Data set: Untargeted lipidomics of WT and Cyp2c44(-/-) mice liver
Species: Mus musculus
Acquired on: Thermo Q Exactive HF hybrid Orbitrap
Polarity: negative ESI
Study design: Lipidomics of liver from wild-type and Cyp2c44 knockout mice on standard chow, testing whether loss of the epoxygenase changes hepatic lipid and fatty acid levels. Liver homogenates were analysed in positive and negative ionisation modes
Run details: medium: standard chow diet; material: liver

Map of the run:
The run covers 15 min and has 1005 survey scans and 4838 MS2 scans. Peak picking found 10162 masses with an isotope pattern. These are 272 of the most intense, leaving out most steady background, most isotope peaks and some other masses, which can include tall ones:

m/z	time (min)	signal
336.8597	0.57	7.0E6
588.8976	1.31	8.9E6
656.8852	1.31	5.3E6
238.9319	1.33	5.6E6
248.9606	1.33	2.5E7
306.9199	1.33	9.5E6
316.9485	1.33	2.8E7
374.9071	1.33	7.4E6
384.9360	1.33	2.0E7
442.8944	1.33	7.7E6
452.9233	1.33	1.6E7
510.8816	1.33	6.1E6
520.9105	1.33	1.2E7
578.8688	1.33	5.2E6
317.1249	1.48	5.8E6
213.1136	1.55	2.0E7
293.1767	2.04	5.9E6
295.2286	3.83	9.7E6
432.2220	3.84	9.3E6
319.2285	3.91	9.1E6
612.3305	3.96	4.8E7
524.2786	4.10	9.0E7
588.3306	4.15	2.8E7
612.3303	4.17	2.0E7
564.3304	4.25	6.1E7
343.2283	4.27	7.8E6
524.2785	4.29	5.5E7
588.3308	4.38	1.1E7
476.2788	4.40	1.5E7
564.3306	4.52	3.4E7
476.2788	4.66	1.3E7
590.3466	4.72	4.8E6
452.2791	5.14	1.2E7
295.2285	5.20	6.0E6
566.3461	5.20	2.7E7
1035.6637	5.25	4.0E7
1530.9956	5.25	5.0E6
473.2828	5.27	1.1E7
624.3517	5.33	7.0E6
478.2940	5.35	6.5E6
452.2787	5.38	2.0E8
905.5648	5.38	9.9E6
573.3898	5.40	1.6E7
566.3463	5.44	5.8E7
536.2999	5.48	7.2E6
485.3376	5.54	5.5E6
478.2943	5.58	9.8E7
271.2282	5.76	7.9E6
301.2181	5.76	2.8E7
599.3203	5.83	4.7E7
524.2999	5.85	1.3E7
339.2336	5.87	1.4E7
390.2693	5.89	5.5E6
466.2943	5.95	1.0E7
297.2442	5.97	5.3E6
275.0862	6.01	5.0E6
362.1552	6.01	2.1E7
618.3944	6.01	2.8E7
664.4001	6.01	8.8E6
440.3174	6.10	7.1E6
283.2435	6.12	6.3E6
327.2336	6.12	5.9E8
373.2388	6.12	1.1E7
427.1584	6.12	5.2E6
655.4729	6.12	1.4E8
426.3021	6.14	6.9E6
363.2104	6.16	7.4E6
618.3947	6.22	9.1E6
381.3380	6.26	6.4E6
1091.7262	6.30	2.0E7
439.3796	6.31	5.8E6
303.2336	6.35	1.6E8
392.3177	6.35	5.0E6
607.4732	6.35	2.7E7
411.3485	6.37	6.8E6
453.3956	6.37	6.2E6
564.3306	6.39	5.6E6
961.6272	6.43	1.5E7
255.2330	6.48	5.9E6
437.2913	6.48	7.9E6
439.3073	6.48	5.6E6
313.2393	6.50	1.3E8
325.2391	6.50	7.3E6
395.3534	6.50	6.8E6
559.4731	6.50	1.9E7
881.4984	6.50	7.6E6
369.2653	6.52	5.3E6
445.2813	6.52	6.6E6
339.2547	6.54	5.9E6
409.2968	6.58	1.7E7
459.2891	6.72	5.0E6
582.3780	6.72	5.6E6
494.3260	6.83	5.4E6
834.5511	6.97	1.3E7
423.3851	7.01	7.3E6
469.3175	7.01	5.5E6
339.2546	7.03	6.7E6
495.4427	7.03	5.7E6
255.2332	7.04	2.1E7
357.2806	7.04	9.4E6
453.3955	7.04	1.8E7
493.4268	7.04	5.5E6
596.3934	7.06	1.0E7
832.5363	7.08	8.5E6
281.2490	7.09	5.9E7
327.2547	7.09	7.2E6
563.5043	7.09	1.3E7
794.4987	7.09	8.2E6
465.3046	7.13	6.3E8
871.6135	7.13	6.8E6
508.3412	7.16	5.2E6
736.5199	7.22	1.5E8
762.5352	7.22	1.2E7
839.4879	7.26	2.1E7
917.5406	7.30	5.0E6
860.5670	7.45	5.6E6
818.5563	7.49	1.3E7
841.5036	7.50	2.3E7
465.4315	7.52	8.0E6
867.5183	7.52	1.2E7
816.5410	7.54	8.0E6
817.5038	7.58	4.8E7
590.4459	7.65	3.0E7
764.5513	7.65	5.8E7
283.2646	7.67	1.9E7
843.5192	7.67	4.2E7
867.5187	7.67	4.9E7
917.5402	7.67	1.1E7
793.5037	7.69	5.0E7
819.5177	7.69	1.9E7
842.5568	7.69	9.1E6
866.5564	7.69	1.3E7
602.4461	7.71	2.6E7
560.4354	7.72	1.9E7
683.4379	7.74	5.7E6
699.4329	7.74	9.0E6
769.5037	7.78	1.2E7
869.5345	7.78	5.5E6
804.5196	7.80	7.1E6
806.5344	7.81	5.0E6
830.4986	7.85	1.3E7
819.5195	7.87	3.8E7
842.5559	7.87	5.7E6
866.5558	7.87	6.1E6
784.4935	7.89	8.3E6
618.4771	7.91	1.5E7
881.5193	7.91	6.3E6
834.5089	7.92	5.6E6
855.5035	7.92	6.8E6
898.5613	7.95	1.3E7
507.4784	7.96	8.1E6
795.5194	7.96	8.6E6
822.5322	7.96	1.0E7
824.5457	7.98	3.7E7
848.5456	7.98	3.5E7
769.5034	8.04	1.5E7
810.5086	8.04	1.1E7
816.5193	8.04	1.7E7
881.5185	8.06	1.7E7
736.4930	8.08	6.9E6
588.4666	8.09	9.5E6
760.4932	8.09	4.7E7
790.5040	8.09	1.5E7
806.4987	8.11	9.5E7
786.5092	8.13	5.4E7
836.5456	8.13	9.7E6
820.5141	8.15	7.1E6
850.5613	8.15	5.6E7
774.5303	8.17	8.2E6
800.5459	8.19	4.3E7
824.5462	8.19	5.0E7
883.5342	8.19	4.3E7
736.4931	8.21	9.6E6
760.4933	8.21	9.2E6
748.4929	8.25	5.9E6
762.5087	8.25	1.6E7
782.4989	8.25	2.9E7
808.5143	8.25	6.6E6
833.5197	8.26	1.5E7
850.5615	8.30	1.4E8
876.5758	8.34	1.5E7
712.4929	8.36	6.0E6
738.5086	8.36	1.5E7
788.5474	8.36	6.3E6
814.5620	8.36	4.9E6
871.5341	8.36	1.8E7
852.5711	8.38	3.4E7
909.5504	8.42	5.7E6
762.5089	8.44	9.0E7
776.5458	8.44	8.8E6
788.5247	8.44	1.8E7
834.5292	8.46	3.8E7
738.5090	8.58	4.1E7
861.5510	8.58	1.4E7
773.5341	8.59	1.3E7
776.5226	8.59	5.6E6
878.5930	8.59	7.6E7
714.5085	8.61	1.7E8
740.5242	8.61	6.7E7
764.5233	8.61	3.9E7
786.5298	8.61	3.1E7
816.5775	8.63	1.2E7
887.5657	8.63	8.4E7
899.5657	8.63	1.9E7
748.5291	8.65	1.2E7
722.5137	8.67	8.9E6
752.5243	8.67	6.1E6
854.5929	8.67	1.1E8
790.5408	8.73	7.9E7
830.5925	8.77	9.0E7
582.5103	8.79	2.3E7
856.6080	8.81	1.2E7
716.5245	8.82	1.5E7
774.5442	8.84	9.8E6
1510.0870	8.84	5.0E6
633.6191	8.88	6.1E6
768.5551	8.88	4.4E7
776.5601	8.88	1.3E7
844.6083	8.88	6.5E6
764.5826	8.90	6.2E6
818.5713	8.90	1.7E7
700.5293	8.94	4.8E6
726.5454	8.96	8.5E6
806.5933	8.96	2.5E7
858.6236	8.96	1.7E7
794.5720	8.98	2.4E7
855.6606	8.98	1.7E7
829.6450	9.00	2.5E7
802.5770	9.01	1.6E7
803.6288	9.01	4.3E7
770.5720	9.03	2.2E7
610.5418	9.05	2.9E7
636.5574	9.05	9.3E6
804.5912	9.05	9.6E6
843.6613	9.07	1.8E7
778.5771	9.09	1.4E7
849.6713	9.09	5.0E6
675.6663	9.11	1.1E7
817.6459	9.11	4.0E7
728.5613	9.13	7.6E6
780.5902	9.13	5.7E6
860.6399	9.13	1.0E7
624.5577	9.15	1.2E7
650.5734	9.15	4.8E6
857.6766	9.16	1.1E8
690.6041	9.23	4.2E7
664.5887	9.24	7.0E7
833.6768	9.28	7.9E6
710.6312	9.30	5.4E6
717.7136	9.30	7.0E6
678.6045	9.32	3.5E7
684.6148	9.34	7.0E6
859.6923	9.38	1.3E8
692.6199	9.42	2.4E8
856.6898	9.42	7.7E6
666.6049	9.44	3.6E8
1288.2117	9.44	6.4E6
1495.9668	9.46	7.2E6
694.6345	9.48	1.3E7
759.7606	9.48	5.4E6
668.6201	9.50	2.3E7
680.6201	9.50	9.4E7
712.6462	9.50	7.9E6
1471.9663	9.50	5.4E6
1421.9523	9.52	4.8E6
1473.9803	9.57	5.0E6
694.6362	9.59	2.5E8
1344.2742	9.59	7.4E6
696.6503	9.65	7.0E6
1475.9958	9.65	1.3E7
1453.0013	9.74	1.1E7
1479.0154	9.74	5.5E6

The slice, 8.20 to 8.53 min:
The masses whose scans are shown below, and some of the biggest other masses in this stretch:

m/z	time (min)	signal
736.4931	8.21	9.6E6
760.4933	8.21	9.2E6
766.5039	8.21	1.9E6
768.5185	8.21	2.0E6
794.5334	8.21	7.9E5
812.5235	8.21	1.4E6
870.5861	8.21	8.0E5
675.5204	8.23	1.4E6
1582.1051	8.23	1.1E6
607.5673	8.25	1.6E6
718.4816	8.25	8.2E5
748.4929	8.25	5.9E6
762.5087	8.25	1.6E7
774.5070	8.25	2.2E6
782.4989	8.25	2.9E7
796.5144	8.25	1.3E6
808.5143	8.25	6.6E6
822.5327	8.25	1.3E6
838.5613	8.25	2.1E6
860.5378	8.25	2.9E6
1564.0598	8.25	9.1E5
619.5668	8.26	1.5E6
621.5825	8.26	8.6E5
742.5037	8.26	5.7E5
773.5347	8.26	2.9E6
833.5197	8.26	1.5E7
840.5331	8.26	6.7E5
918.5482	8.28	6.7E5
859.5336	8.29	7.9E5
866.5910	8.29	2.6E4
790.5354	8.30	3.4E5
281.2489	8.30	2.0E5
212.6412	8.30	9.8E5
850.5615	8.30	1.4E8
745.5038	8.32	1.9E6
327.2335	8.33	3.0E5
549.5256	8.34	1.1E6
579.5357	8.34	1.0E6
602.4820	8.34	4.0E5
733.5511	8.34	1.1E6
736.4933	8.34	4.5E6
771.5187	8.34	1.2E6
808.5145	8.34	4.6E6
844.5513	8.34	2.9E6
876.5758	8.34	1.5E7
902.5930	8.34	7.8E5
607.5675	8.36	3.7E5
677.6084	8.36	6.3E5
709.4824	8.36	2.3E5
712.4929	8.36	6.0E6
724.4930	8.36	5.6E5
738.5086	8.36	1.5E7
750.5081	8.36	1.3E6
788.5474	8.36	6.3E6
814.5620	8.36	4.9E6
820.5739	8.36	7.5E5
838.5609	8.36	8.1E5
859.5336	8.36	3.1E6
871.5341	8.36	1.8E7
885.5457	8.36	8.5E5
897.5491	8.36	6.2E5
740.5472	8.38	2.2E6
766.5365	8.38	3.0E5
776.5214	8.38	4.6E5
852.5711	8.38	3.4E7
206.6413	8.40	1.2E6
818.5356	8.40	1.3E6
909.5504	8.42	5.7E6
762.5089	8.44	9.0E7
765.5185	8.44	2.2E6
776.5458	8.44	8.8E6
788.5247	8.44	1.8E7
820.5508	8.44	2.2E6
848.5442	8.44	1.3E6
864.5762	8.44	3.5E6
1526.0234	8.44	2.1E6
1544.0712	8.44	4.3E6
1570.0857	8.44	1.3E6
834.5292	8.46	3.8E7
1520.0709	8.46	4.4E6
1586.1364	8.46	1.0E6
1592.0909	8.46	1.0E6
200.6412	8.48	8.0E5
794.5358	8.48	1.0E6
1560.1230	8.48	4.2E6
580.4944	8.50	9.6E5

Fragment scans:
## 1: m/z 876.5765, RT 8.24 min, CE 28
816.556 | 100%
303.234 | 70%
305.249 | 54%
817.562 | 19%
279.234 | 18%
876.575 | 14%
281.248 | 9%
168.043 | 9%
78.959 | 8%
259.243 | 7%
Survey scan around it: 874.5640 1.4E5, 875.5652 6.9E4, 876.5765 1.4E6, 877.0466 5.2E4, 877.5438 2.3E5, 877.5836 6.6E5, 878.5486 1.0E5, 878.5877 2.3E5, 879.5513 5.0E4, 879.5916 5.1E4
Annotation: The fragments point to phosphatidylcholine: PC 20:3_20:4, C48H82NO8P, [M+HCOO]-.
Peaks:
  876.575: C49H83NO10P- precursor
  816.556: C47H79NO8P-
  305.249: C20H33O2-
  303.234: C20H31O2-
  281.248: C18H33O2-
  279.234: C18H31O2-
  259.243: C19H31-
  168.043: C4H11NO4P-
  78.959: O3P-

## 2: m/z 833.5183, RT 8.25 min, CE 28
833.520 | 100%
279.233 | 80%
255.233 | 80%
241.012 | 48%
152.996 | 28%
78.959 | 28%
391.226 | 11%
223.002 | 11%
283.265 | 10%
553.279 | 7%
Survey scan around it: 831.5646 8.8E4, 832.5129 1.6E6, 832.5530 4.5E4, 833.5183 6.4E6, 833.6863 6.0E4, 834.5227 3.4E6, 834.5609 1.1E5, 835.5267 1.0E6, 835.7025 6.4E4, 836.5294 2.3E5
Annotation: Level 3: PI 16:0_18:2 | C43H79O13P | [M-H]-.
Peaks:
  833.520: C43H78O13P- precursor
  553.279: C25H46O11P-
  391.226: C19H36O6P-
  283.265: C18H35O2-
  279.233: C18H31O2-
  255.233: C16H31O2-
  241.012: C6H10O8P-
  223.002: C6H8O7P-
  152.996: C3H6O5P-
  78.959: O3P-

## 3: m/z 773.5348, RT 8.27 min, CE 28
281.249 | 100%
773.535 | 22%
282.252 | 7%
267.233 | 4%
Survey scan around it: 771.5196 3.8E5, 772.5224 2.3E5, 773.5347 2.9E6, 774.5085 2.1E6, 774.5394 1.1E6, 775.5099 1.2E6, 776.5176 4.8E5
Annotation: phosphatidylglycerol (or its isomer BMP); PG 18:1_18:1; C42H79O10P; [M-H]-.
Peaks:
  773.535: C42H78O10P- precursor
  281.249: C18H33O2-

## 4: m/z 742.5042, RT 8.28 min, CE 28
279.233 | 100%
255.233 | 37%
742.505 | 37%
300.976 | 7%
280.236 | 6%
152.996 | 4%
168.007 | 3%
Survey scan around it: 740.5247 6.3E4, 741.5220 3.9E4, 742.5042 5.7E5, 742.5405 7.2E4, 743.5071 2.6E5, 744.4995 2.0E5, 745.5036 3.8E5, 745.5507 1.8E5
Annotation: Likely formula C40H74NO9P ([M-H]-, ion C40H73NO9P-). Estimated probability 0.81. Class: Glycerophospholipids.
Possible structures for C40H74NO9P [M-H]- (probability):
  CCCCCC=CCC=CCCCCCCCC(=O)OC(COC(=O)CCCCCCCCCCCCCCC)COP(=O)(O)OCCNC=O (in silico): 16%
  something else: 84%
Peaks:
  742.505: C40H73NO9P- precursor
  279.233: C18H31O2-
  255.233: C16H31O2-

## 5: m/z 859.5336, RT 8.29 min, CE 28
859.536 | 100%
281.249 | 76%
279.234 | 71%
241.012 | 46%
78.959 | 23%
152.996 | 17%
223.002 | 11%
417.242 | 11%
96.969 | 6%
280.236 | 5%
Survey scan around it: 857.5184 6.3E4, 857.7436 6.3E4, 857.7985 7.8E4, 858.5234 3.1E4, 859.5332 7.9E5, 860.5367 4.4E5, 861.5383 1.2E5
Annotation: [M-H]- of PI 18:1_18:2, C45H81O13P (rule-based lipid annotation).
Peaks:
  859.536: C45H80O13P- precursor
  417.242: C21H38O6P-
  281.249: C18H33O2-
  279.234: C18H31O2-
  241.012: C6H10O8P-
  223.002: C6H8O7P-
  152.996: C3H6O5P-
  96.969: H2O4P-
  78.959: O3P-

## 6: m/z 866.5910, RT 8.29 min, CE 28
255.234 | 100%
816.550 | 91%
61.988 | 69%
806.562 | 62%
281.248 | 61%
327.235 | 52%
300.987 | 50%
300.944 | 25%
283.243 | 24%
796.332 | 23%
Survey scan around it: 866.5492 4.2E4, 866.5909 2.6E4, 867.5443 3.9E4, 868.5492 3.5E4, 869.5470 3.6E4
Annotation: Composition C48H85NO10P-; not identified further. The spectrum may be mixed.

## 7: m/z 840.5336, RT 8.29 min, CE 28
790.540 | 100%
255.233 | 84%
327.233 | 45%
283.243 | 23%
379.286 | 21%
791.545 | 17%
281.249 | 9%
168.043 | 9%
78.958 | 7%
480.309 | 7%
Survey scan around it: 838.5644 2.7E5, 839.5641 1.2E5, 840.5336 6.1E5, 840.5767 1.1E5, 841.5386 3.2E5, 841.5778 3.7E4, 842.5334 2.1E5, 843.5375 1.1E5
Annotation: Tentative composition C46H80ClNO8P-. Estimated probability 0.65.
Peaks:
  379.286: C23H39O4-
  327.233: C22H31O2-
  283.243: C21H31-
  281.249: C18H33O2-
  255.233: C16H31O2-

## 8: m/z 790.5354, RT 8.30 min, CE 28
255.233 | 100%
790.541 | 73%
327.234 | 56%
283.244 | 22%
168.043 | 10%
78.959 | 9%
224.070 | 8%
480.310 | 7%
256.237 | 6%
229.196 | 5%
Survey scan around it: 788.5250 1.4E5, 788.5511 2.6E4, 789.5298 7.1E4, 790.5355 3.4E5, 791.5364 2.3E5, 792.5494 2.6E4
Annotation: Likely formula C45H78NO8P ([M-H]-, ion C45H77NO8P-). Estimated probability 0.99. Class: Glycerophospholipids.
Possible structures for C45H78NO8P [M-H]- (probability):
  PE-NMe2(16:0/22:6(4Z,7Z,10Z,13Z,16Z,19Z)), CCC=CCC=CCC=CCC=CCC=CCC=CCCC(=O)OC(COC(=O)CCCCCCCCCCCCCCC)COP(=O)(O)OCCN(C)C: 22%
  PE-NMe2(22:6(4Z,7Z,10Z,13Z,16Z,19Z)/16:0), CCC=CCC=CCC=CCC=CCC=CCC=CCCC(=O)OCC(COP(=O)(O)OCCN(C)C)OC(=O)CCCCCCCCCCCCCCC: 17%
  something else: 61%
Peaks:
  790.541: C45H77NO8P- precursor
  480.310: C23H47NO7P-
  327.234: C22H31O2-
  283.244: C21H31-
  255.233: C16H31O2-
  229.196: C17H25-
  224.070: C7H15NO5P-
  168.043: C4H11NO4P-
  78.959: O3P-

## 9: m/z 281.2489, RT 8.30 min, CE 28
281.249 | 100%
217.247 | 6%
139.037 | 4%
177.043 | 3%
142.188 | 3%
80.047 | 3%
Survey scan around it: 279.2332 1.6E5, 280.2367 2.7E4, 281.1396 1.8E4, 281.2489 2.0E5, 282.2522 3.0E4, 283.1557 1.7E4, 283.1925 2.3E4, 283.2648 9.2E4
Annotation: Composition C18H33O2-; not identified further. Possibly formed in the source.

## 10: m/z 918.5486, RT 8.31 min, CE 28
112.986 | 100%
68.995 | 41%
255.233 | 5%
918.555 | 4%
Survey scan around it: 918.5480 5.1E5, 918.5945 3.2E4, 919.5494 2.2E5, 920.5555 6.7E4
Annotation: Tentative composition C48H82NNaO12P-. Another ion of the same compound would help confirm this. Estimated probability 0.75.
Peaks:
  918.555: C48H82NNaO12P- precursor
  255.233: C16H31O2-
  112.986: C2H2NaO4-
  68.995: CH2NaO2-

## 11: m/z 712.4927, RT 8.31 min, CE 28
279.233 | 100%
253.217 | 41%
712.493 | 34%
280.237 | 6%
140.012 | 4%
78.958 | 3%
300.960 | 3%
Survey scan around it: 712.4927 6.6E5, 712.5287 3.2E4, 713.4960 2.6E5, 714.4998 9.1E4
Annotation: PE 16:1_18:2, C39H72NO8P, [M-H]-; phosphatidylethanolamine by its class-specific fragments.
Peaks:
  712.493: C39H71NO8P- precursor
  279.233: C18H31O2-
  253.217: C16H29O2-

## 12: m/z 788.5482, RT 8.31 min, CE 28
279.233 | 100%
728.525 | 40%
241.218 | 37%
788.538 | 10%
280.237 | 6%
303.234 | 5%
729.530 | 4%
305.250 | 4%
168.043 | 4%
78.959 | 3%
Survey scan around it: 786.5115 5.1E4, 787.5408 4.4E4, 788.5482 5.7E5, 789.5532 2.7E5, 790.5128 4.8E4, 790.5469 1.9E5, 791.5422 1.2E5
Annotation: Level 3: PC 15:0_18:2 | C41H78NO8P | [M+HCOO]-.
Peaks:
  788.538: C42H79NO10P- precursor
  728.525: C40H75NO8P-
  305.250: C20H33O2-
  303.234: C20H31O2-
  279.233: C18H31O2-
  241.218: C15H29O2-

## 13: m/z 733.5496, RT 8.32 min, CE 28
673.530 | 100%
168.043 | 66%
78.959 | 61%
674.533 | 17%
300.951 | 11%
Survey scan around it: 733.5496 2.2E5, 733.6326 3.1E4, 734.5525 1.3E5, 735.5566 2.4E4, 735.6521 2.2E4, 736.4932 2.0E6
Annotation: Fragments are those of a sphingomyelin. Mass fits SM 33:1;O2, C38H77N2O6P, as [M+HCOO]-.
Peaks:
  673.530: C37H74N2O6P-
  168.043: C4H11NO4P-
  78.959: O3P-

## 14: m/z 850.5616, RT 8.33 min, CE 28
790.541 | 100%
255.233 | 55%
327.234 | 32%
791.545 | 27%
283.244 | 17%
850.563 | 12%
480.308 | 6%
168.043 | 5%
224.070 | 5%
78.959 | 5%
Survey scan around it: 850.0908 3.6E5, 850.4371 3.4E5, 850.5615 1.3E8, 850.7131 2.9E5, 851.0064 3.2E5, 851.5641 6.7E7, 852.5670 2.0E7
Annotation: [M+HCOO]- of PC 16:0_22:6, C46H80NO8P (rule-based lipid annotation).
Peaks:
  850.563: C47H81NO10P- precursor
  790.541: C45H77NO8P-
  327.234: C22H31O2-
  283.244: C21H31-
  255.233: C16H31O2-
  224.070: C7H15NO5P-
  168.043: C4H11NO4P-
  78.959: O3P-

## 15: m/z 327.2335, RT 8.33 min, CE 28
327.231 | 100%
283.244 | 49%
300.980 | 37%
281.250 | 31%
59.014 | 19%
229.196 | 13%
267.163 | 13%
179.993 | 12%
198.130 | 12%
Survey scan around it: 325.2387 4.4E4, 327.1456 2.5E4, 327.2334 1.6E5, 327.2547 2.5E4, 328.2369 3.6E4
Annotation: Neutral losses: CO2 to 283.244. Fragments with one fitting formula: 59.014 C2H3O2-. Formula: undetermined. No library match.

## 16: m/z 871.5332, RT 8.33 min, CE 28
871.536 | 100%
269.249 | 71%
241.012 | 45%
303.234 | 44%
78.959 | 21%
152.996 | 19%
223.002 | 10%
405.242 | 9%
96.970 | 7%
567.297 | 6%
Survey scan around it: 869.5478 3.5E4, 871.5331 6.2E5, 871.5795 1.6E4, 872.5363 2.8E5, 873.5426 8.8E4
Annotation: [M-H]- of PI 17:0_20:4, C46H81O13P (rule-based lipid annotation).
Peaks:
  871.536: C46H80O13P- precursor
  567.297: C26H48O11P-
  405.242: C20H38O6P-
  303.234: C20H31O2-
  269.249: C17H33O2-
  241.012: C6H10O8P-
  223.002: C6H8O7P-
  152.996: C3H6O5P-
  96.970: H2O4P-
  78.959: O3P-

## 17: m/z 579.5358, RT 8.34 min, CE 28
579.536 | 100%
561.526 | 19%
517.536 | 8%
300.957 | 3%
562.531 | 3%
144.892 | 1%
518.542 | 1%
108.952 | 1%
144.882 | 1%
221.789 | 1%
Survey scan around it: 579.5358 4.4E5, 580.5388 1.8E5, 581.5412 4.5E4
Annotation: Composition C37H71O4-; not identified further. This scan alone may not settle the call. Estimated probability 0.91.
Peaks:
  579.536: C37H71O4- precursor
  561.526: C37H69O3-
  517.536: C36H69O-

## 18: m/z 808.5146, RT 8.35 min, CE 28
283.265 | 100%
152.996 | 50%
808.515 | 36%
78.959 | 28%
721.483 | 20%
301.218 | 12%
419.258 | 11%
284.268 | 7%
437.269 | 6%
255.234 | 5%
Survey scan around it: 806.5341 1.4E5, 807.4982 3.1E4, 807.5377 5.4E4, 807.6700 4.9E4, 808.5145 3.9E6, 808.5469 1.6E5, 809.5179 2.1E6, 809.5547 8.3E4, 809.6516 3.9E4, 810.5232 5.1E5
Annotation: PS 18:0_20:5, C44H76NO10P, [M-H]-; phosphatidylserine by its class-specific fragments.
Peaks:
  808.515: C44H75NO10P- precursor
  721.483: C41H70O8P-
  437.269: C21H42O7P-
  301.218: C20H29O2-
  283.265: C18H35O2-
  255.234: C16H31O2-
  152.996: C3H6O5P-
  78.959: O3P-

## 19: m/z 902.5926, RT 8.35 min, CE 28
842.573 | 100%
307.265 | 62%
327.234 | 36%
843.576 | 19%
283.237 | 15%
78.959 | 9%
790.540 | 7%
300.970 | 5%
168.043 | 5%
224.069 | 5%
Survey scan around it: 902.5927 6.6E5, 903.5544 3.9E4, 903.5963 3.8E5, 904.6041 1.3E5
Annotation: [M+HCOO]- of PC 20:2_22:6, C50H84NO8P (rule-based lipid annotation). Chain lengths come from the fragments; sn-positions and double-bond positions are open.
Peaks:
  842.573: C49H81NO8P-
  790.540: C45H77NO8P-
  327.234: C22H31O2-
  307.265: C20H35O2-
  224.069: C7H15NO5P-
  168.043: C4H11NO4P-
  78.959: O3P-

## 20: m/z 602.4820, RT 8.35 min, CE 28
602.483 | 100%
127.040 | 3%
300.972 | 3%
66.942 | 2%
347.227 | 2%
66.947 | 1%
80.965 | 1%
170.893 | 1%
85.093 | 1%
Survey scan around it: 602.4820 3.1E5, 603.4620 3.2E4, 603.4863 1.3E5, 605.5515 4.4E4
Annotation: Tentative composition C34H68NO5S-. This scan alone may not settle the call.

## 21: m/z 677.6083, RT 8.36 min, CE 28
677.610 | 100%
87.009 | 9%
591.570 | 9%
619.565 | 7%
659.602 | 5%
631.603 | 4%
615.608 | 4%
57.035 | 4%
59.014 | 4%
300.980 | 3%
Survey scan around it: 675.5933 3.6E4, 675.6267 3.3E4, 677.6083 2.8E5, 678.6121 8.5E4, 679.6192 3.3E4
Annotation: Neutral losses: CH2O2 to 631.603. Fragments with one fitting formula: 87.009 C3H3O3-, 59.014 C2H3O2-, 57.035 C3H5O-. Formula: undetermined. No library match.

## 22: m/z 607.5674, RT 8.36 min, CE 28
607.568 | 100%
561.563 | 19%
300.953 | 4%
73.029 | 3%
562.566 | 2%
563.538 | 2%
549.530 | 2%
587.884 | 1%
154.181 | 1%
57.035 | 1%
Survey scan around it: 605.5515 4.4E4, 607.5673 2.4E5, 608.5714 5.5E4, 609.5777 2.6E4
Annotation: Tentative composition C39H75O4-. This scan alone may not settle the call. Estimated probability 0.86.
Peaks:
  607.568: C39H75O4- precursor
  561.563: C38H73O2-
  73.029: C3H5O2-
  57.035: C3H5O-

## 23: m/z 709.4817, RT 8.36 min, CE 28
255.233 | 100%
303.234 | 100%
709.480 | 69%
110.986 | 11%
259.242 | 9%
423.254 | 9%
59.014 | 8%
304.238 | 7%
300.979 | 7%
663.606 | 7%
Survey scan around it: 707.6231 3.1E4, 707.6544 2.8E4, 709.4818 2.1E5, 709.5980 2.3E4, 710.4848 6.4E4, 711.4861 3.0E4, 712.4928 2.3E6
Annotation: Composition C40H70O8P-; not identified further. Estimated probability 1.00. Class: Glycerophospholipids.
Peaks:
  709.480: C40H70O8P- precursor
  423.254: C20H40O7P-
  303.234: C20H31O2-
  255.233: C16H31O2-
  110.986: CH4O4P-
  59.014: C2H3O2-

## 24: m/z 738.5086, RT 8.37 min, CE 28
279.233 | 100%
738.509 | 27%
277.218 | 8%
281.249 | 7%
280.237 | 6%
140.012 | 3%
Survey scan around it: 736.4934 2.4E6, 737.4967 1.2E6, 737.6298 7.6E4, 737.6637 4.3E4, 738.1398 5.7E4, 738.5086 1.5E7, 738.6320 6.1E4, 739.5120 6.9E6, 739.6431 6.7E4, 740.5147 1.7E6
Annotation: PE 18:2_18:2, C41H74NO8P, [M-H]-; phosphatidylethanolamine by its class-specific fragments.
Peaks:
  738.509: C41H73NO8P- precursor
  281.249: C18H33O2-
  279.233: C18H31O2-
  277.218: C18H29O2-

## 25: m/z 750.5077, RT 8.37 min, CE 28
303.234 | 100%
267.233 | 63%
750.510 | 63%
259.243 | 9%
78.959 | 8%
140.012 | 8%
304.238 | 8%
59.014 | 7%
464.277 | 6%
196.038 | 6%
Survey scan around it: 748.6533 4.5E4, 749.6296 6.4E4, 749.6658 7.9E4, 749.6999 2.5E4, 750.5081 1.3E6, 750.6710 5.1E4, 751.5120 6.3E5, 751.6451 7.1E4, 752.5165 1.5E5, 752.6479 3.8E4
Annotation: Lipid: PE 17:1_20:4 (C42H74NO8P, [M-H]-).
Peaks:
  750.510: C42H73NO8P- precursor
  303.234: C20H31O2-
  267.233: C17H31O2-
  259.243: C19H31-
  196.038: C5H11NO5P-
  140.012: C2H7NO4P-
  78.959: O3P-
  59.014: C2H3O2-

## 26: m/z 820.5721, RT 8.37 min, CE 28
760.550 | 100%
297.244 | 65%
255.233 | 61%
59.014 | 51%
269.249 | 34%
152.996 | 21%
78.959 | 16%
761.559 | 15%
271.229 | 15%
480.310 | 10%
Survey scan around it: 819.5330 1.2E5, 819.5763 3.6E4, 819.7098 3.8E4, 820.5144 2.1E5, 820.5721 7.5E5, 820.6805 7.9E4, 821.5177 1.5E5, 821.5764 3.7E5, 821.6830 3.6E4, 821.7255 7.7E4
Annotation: Tentative composition C43H83NO11P-. Another ion of the same compound would help confirm this. Estimated probability 0.86.
Peaks:
  760.550: C41H79NO9P-
  480.310: C23H47NO7P-
  297.244: C18H33O3-
  271.229: C16H31O3-
  269.249: C17H33O2-
  255.233: C16H31O2-
  152.996: C3H6O5P-
  78.959: O3P-
  59.014: C2H3O2-

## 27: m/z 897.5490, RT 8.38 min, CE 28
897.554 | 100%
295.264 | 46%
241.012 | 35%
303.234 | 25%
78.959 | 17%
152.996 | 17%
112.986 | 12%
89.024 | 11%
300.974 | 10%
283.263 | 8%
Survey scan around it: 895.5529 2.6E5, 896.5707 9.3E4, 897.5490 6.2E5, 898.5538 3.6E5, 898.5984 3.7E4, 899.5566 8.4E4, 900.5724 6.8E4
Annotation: [M-H]- of PI 19:1_20:4, C48H83O13P (rule-based lipid annotation).
Peaks:
  897.554: C48H82O13P- precursor
  303.234: C20H31O2-
  295.264: C19H35O2-
  241.012: C6H10O8P-
  152.996: C3H6O5P-
  89.024: C3H5O3-
  78.959: O3P-

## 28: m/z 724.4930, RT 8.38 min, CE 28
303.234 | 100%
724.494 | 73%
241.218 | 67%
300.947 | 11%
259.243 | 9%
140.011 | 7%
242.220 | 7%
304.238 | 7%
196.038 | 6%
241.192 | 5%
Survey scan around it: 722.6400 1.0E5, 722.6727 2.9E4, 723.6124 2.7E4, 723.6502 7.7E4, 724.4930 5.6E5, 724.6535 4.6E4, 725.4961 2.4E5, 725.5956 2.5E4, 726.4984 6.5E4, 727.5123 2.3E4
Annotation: Fragments are those of a phosphatidylethanolamine. Mass fits PE 15:0_20:4, C40H72NO8P, as [M-H]-.
Peaks:
  724.494: C40H71NO8P- precursor
  303.234: C20H31O2-
  259.243: C19H31-
  241.218: C15H29O2-
  196.038: C5H11NO5P-
  140.011: C2H7NO4P-

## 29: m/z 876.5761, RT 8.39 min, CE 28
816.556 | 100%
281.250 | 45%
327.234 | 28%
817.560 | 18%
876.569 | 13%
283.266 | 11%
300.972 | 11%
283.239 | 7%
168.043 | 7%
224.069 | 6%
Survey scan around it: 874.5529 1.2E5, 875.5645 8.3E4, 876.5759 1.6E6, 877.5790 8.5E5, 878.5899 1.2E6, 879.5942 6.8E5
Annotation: phosphatidylcholine; PC 18:1_22:6; C48H82NO8P; [M+HCOO]-.
Peaks:
  876.569: C49H83NO10P- precursor
  816.556: C47H79NO8P-
  327.234: C22H31O2-
  283.266: C18H35O2-
  281.250: C18H33O2-
  224.069: C7H15NO5P-
  168.043: C4H11NO4P-

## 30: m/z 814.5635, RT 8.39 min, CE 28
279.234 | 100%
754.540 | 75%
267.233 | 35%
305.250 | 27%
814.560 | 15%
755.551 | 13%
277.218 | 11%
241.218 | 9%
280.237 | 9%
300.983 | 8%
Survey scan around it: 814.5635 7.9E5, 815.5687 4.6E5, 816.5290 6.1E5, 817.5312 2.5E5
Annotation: Lipid: PC 17:1_18:2 (C43H80NO8P, [M+HCOO]-).
Peaks:
  814.560: C44H81NO10P- precursor
  755.551: C42H78NO8P-•
  754.540: C42H77NO8P-
  305.250: C20H33O2-
  279.234: C18H31O2-
  277.218: C18H29O2-
  267.233: C17H31O2-
  241.218: C15H29O2-

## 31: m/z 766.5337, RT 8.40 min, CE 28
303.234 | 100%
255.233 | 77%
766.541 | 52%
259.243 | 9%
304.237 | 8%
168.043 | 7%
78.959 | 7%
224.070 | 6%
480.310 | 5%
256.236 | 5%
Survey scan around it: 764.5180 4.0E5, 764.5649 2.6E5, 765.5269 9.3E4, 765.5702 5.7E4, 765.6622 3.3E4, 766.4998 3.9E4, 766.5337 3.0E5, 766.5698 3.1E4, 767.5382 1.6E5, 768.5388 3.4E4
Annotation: Likely the lipid PE 38:5 (C43H76NO8P, [M-H]-). The selected precursor is its M+2 isotope peak. Estimated probability 0.70.

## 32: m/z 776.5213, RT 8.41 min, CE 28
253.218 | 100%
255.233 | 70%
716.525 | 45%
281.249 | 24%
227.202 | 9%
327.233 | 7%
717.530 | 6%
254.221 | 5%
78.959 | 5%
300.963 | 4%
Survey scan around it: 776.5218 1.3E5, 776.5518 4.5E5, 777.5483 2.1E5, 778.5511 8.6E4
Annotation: Tentatively the lipid PC 36:6 (C44H76NO8P, [M-H]-). Estimated probability 0.62. The spectrum may be mixed.
Peaks:
  327.233: C22H31O2-
  281.249: C18H33O2-
  255.233: C16H31O2-
  253.218: C16H29O2-
  227.202: C14H27O2-
  78.959: O3P-

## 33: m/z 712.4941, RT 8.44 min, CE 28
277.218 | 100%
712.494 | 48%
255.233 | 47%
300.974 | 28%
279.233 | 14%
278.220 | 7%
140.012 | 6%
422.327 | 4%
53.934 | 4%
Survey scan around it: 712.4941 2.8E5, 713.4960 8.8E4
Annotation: Lipid: PE 16:0_18:3 (C39H72NO8P, [M-H]-). Double-bond positions are not determined.
Peaks:
  712.494: C39H71NO8P- precursor
  422.327: C25H44NO4-
  279.233: C18H31O2-
  277.218: C18H29O2-
  255.233: C16H31O2-
  140.012: C2H7NO4P-

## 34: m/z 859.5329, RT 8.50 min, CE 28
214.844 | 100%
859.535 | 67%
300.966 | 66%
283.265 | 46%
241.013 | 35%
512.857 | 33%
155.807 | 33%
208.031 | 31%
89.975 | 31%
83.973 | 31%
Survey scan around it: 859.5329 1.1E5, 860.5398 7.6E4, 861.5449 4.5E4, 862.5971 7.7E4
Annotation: Composition C45H80O13P-; not identified further. This scan alone may not settle the call. Some main peaks are unassigned, so the spectrum may be mixed.

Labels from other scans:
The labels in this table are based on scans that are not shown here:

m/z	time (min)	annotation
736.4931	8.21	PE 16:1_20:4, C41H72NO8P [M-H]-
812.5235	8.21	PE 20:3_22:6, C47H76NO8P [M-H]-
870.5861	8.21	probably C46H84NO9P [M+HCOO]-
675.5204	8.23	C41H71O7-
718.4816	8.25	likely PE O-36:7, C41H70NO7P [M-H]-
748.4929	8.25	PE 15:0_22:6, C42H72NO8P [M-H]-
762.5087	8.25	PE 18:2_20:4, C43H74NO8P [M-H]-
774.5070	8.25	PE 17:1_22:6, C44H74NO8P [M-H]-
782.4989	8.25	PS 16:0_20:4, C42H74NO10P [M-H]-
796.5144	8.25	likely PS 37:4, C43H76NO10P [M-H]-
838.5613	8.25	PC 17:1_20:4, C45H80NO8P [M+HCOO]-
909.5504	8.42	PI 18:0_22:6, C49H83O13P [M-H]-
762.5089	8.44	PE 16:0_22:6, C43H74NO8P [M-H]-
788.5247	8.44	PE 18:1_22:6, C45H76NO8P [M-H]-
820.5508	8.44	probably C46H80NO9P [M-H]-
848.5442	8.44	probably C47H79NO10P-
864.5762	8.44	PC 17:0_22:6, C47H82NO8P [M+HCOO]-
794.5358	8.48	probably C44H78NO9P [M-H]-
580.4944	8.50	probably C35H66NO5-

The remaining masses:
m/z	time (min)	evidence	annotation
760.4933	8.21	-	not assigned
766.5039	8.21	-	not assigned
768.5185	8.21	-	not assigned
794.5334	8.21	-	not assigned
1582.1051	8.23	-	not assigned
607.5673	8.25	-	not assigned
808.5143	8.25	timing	probably [M+HCOO]- of the molecule that gives 762.5087 (PE 18:2_20:4)
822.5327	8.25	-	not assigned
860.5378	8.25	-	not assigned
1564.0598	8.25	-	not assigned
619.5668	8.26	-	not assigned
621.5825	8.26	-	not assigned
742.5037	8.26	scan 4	probably C40H74NO9P [M-H]-
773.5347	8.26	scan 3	PG 18:1_18:1 or its isomer BMP, C42H79O10P [M-H]-
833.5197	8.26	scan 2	PI 16:0_18:2, C43H79O13P [M-H]-
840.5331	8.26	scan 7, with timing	probably [M+Cl]- of the molecule that gives 850.5615 (PC 16:0_22:6)
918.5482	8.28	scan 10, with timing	probably [M+HCOO+HCOONa]- of the molecule that gives 850.5615 (PC 16:0_22:6)
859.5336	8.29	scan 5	PI 18:1_18:2, C45H81O13P [M-H]-
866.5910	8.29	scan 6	probably C48H85NO10P- (the spectrum may be mixed)
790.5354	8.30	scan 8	probably C45H78NO8P [M-H]-
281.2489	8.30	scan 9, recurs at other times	probably C18H33O2- (perhaps background, or a peak's tail)
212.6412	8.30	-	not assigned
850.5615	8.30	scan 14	PC 16:0_22:6, C46H80NO8P [M+HCOO]-
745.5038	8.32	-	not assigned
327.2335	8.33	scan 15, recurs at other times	not assigned (perhaps background, or a peak's tail)
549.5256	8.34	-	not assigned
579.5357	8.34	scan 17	probably C37H71O4-
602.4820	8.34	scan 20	tentatively C34H68NO5S-
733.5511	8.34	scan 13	SM 33:1;O2, C38H77N2O6P [M+HCOO]-
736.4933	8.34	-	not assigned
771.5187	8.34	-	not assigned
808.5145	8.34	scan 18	PS 18:0_20:5, C44H76NO10P [M-H]-
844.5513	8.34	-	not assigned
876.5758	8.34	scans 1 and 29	PC 20:3_20:4, C48H82NO8P [M+HCOO]-
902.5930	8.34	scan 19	PC 20:2_22:6, C50H84NO8P [M+HCOO]-
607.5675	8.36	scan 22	tentatively C39H75O4-
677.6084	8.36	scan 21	not assigned
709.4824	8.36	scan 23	C40H70O8P-
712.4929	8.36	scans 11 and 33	PE 16:1_18:2, C39H72NO8P [M-H]-
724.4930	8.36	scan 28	PE 15:0_20:4, C40H72NO8P [M-H]-
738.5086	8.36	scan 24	PE 18:2_18:2, C41H74NO8P [M-H]-
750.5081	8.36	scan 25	PE 17:1_20:4, C42H74NO8P [M-H]-
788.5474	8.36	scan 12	PC 15:0_18:2, C41H78NO8P [M+HCOO]-
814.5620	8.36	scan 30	PC 17:1_18:2, C43H80NO8P [M+HCOO]-
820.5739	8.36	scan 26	tentatively C43H83NO11P-
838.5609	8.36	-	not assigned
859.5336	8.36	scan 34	probably C45H80O13P- (the spectrum may be mixed)
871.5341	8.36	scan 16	PI 17:0_20:4, C46H81O13P [M-H]-
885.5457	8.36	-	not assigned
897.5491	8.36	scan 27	PI 19:1_20:4, C48H83O13P [M-H]-
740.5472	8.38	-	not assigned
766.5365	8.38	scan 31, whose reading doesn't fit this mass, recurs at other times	not assigned (perhaps background, or a peak's tail)
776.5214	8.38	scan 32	tentatively PC 36:6, C44H76NO8P [M-H]- (the spectrum may be mixed)
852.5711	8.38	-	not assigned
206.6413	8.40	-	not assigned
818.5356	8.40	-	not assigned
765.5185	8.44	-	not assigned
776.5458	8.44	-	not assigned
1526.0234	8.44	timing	probably [2M-H]- of the molecule that gives 762.5089 (PE 16:0_22:6)
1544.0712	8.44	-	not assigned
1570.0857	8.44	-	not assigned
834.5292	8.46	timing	probably [M+HCOO]- of the molecule that gives 788.5247 (PE 18:1_22:6)
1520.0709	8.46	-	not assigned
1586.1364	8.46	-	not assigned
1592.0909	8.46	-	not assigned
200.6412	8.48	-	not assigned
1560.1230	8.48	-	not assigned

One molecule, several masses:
- At 8.25 min, 2 masses probably come from one molecule, PE 18:2_20:4 (C43H74NO8P): 762.5087 [M-H]- and 808.5143 [M+HCOO]-.
- At 8.30 min, 3 masses probably come from one molecule, PC 16:0_22:6 (C46H80NO8P): 850.5615 [M+HCOO]-, 840.5331 [M+Cl]- and 918.5482 [M+HCOO+HCOONa]-.
- At 8.44 min, 2 masses probably come from one molecule, PE 16:0_22:6 (C43H74NO8P): 762.5089 [M-H]- and 1526.0234 [2M-H]-.
- At 8.44 min, 2 masses probably come from one molecule, PE 18:1_22:6 (C45H76NO8P): 788.5247 [M-H]- and 834.5292 [M+HCOO]-.